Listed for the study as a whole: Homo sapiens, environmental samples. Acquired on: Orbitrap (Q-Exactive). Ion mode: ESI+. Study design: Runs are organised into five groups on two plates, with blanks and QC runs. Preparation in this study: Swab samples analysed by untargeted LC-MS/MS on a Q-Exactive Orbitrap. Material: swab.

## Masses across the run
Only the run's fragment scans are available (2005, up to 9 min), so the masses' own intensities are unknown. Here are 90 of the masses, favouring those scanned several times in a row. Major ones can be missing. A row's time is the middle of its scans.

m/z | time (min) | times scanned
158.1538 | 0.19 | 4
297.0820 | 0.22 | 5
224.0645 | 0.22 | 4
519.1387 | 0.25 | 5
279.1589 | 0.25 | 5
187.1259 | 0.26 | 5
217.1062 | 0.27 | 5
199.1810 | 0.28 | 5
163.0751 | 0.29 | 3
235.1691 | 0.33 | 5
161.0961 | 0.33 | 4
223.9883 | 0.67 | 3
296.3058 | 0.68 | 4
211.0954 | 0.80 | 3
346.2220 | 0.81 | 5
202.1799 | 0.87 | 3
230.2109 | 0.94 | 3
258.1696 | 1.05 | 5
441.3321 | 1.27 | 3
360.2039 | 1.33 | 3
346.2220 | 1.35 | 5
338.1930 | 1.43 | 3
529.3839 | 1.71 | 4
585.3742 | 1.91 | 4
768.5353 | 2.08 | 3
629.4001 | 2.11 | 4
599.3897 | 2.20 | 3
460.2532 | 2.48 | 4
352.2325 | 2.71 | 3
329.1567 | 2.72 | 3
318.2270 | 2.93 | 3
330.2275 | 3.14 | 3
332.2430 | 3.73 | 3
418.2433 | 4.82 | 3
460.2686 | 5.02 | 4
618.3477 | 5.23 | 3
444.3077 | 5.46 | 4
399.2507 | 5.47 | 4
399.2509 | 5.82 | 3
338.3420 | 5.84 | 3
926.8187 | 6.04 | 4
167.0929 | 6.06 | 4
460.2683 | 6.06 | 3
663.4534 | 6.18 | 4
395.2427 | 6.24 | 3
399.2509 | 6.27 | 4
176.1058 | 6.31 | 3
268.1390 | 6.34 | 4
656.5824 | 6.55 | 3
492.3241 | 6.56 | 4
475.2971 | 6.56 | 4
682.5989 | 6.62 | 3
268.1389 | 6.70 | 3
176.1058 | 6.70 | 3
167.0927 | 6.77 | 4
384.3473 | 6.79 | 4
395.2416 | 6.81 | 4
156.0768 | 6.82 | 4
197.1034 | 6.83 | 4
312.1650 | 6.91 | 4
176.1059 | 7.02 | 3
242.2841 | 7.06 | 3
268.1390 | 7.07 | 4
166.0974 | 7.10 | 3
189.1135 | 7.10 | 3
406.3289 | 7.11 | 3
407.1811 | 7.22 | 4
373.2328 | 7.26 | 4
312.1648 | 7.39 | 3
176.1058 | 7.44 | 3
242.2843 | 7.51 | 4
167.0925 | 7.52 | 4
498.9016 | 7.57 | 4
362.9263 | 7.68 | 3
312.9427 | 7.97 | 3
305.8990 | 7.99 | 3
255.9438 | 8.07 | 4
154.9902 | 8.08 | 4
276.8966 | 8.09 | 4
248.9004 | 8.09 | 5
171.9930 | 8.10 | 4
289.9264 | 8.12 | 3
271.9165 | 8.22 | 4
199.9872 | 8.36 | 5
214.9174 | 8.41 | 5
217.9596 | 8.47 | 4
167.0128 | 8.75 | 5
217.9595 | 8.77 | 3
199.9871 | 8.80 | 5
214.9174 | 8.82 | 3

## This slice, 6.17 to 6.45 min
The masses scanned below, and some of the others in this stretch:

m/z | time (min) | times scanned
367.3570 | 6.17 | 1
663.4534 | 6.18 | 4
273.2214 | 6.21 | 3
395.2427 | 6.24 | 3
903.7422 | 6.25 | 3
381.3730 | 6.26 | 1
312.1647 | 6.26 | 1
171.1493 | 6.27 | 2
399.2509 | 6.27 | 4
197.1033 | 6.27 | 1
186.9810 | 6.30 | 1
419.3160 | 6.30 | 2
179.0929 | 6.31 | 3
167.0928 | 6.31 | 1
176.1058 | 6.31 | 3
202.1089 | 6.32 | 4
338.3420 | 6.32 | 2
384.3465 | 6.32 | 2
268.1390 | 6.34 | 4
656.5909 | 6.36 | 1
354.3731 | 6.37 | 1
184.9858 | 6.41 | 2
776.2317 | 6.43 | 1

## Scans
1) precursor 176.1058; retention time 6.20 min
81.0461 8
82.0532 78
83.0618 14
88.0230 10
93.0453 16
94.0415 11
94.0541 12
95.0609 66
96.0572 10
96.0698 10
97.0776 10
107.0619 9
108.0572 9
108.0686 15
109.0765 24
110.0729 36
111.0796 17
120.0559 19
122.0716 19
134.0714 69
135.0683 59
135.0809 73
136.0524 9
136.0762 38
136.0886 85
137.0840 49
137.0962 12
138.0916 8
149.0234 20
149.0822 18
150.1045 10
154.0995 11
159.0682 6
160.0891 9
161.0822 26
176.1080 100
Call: Tentative composition C11H14NO+. A better scan would help confirm this.

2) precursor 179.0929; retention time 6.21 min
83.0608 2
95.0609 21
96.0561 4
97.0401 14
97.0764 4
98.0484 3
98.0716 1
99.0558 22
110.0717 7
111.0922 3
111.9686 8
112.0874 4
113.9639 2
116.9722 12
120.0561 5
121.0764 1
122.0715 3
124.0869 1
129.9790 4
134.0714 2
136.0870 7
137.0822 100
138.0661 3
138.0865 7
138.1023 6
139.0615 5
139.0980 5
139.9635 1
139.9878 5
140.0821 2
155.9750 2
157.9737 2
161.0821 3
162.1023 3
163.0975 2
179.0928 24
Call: Ion C8H11N4O+, likely [M+H]+ of C8H10N4O; structure open.
Fragment ions: 95.0609: C5H7N2+ (loss of C3H4N2O); 96.0561: C4H6N3+ (loss of C4H5NO); 97.0401: C4H5N2O+ (loss of C4H6N2); 99.0558: C4H7N2O+ (loss of C4H4N2); 110.0717: C5H8N3+ (loss of C3H3NO); 120.0561: C6H6N3+ (loss of C2H5NO); 136.0870: C7H10N3+ (loss of HNCO); 137.0822: C6H9N4+ (loss of C2H2O); 139.0615: C5H7N4O+ (loss of C3H4); 179.0928: C8H11N4O+ (precursor)

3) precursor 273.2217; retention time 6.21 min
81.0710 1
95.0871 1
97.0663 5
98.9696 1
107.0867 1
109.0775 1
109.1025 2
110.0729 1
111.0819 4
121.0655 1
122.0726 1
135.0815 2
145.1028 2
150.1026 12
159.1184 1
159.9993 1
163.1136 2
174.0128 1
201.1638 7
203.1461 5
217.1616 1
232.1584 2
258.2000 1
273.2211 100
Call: Ion C19H29O+, likely [M+H]+ of C19H28O; structure open.

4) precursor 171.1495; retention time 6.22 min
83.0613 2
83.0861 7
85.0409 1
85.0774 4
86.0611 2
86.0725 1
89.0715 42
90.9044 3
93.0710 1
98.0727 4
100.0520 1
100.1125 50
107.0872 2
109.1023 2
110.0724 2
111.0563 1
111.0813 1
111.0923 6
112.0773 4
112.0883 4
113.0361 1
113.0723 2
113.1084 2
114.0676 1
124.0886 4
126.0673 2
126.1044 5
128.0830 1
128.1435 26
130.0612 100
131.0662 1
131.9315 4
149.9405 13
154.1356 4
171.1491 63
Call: Tentative composition C9H19N2O+.
Fragment ions: 83.0861: C6H11+ (loss of C3H8N2O); 89.0715: C3H9N2O+ (loss of C6H10); 100.1125: C6H14N+ (loss of C3H5NO); 111.0923: C6H11N2+ (loss of C3H8O); 128.1435: C8H18N+ (loss of HNCO); 171.1491: C9H19N2O+ (precursor)

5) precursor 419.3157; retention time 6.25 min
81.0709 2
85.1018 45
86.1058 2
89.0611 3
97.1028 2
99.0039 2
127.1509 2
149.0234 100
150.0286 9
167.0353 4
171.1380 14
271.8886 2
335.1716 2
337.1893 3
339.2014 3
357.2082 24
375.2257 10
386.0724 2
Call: Tentatively Diisononyl phthalate, CC(C)CCCCCCOC(=O)c1ccccc1C(=O)OCCCCCCC(C)C or a related isomer (C26H42O4, [M+H]+).
Fragment ions: 85.1018: C6H13+; 149.0234: C8H5O3+; 171.1380: C10H19O2+

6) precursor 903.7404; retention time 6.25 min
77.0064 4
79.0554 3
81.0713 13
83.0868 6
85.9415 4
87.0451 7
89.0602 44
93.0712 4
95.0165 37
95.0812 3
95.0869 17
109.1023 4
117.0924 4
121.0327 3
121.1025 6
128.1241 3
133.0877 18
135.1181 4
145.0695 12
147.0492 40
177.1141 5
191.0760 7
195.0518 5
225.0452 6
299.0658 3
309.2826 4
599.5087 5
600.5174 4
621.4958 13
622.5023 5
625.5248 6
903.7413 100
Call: Tentative composition C57H100NaO6+.

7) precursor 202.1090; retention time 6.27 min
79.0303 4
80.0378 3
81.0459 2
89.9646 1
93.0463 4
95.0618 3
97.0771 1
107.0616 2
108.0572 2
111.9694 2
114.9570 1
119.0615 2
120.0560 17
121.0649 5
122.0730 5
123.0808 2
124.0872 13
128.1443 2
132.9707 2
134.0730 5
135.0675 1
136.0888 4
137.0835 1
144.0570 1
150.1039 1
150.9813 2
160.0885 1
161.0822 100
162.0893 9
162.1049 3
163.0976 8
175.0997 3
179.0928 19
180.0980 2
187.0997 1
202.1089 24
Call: The ion is C10H12N5+. A better scan would help confirm this.
Fragment ions: 120.0560: C6H6N3+ (loss of C4H6N2); 124.0872: C6H10N3+ (loss of C4H2N2); 161.0822: C8H9N4+ (loss of C2H3N); 163.0976: C8H11N4+ (loss of C2HN); 202.1089: C10H12N5+ (precursor)

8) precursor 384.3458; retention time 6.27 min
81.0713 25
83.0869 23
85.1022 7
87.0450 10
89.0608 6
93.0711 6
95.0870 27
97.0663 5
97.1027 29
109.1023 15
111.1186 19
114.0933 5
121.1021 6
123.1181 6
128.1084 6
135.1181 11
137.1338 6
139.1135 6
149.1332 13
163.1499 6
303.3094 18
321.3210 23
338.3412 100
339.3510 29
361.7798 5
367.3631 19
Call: The ion is C23H46NO3+. A better scan would help confirm this.

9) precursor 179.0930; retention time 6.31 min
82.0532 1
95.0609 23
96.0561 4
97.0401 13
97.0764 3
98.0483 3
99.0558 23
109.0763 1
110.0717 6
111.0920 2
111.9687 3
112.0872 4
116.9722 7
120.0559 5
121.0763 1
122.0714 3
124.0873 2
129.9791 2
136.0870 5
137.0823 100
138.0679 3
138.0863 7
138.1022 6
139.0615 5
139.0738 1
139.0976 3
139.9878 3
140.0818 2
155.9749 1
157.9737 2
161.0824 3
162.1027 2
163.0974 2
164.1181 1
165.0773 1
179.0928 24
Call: Ion C8H11N4O+, likely [M+H]+ of C8H10N4O; structure open.
Fragment ions: 95.0609: C5H7N2+ (loss of C3H4N2O); 97.0401: C4H5N2O+ (loss of C4H6N2); 99.0558: C4H7N2O+ (loss of C4H4N2); 110.0717: C5H8N3+ (loss of C3H3NO); 120.0559: C6H6N3+ (loss of C2H5NO); 136.0870: C7H10N3+ (loss of HNCO); 137.0823: C6H9N4+ (loss of C2H2O); 139.0615: C5H7N4O+ (loss of C3H4); 179.0928: C8H11N4O+ (precursor)

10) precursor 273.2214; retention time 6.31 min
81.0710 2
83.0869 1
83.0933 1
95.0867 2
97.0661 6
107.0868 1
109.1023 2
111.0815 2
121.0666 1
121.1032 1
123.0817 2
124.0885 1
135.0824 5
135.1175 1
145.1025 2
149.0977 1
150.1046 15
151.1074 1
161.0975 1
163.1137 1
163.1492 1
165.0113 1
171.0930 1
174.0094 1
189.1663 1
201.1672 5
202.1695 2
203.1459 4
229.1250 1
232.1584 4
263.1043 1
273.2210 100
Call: Ion C19H29O+, likely [M+H]+ of C19H28O; structure open.

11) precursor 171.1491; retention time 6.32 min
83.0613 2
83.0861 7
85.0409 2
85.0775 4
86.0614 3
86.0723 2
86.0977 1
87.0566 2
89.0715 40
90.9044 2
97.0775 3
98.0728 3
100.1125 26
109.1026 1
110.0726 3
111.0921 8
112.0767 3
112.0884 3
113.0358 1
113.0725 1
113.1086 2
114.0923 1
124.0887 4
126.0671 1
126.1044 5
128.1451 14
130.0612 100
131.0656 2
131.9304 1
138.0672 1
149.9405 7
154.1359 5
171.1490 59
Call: Tentative composition C9H19N2O+.

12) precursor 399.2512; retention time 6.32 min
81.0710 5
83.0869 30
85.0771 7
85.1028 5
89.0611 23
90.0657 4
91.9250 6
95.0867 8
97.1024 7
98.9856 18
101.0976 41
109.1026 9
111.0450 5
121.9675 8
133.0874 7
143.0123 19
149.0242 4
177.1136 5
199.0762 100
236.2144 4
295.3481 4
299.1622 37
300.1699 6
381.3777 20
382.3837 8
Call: The ion is C18H40O7P+. A better scan would help confirm this.

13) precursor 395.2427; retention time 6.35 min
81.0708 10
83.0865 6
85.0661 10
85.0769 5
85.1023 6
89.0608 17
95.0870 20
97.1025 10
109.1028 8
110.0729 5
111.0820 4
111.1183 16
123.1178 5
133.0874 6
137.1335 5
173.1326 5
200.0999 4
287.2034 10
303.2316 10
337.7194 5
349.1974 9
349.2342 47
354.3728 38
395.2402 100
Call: Small ions: 173.1326 C13H17+, 137.1335 C10H17+, 89.0608 C4H9O2+, 85.1023 C6H13+, 85.0769 C4H9N2+, 83.0865 C6H11+, 81.0708 C6H9+. No formula scored well. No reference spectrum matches.

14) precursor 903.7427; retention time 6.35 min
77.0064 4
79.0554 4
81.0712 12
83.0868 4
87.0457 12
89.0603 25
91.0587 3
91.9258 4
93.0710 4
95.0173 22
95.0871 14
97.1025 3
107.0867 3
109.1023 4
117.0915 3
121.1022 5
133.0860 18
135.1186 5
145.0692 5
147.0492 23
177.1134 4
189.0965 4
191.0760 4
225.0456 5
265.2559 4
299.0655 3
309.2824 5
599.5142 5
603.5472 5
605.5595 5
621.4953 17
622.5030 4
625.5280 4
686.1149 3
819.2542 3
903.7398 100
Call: Tentative composition C57H100NaO6+.

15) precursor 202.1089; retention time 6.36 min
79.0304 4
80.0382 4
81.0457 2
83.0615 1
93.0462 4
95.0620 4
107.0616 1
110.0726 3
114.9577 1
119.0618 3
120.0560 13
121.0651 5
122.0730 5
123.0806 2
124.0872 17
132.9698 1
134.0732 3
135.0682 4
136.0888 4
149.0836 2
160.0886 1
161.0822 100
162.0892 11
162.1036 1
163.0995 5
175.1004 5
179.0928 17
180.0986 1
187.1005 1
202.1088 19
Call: The ion is C10H12N5+. A better scan would help confirm this.
Fragment ions: 120.0560: C6H6N3+ (loss of C4H6N2); 124.0872: C6H10N3+ (loss of C4H2N2); 161.0822: C8H9N4+ (loss of C2H3N); 202.1088: C10H12N5+ (precursor)

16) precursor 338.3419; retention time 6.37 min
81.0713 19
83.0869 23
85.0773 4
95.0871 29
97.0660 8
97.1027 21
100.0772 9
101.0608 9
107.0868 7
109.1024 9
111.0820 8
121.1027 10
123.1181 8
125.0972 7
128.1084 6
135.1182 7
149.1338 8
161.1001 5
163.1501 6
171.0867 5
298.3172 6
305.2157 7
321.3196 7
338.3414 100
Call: The ion is C22H44NO+. A better scan would help confirm this.

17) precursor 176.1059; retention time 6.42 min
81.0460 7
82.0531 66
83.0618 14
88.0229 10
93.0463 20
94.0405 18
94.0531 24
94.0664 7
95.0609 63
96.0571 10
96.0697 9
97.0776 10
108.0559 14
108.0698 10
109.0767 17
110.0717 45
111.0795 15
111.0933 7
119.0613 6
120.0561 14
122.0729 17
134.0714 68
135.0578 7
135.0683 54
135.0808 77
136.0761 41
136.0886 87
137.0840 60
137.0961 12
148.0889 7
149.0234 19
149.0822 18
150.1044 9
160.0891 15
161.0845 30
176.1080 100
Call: Tentative composition C11H14NO+. A better scan would help confirm this.

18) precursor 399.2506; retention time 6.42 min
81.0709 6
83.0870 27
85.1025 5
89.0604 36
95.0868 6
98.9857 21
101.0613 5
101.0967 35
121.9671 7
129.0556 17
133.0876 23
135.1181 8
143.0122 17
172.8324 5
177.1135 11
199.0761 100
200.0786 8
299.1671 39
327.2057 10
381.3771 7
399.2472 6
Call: Tentative composition C18H40O7P+.

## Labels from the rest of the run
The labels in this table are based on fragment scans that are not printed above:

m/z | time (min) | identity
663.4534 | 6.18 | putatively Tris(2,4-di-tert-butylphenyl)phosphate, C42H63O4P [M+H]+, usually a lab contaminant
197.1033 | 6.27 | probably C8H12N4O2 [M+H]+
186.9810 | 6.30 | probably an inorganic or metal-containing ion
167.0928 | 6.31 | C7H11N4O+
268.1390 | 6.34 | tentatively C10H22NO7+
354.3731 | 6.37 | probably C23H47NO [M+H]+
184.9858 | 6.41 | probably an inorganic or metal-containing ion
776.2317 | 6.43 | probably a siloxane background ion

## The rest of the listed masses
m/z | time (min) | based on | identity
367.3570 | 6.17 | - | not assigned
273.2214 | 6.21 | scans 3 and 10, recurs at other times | probably C19H28O [M+H]+ (perhaps background, or a peak's tail)
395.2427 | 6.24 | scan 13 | not assigned
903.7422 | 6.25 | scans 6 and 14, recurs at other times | tentatively C57H100NaO6+ (perhaps background, or a peak's tail)
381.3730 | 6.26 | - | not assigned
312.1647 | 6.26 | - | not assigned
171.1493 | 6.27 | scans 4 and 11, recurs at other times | tentatively C9H19N2O+ (perhaps background, or a peak's tail)
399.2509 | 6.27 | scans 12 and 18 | probably C18H40O7P+
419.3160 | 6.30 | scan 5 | tentatively Diisononyl phthalate or an isomer, C26H42O4 [M+H]+, usually a lab contaminant
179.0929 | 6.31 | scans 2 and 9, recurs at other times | probably C8H10N4O [M+H]+ (perhaps background, or a peak's tail)
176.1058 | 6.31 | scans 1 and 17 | tentatively C11H14NO+
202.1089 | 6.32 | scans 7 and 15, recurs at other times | probably C10H12N5+ (perhaps background, or a peak's tail)
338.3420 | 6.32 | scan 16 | probably C22H44NO+
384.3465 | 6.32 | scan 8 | probably C23H46NO3+
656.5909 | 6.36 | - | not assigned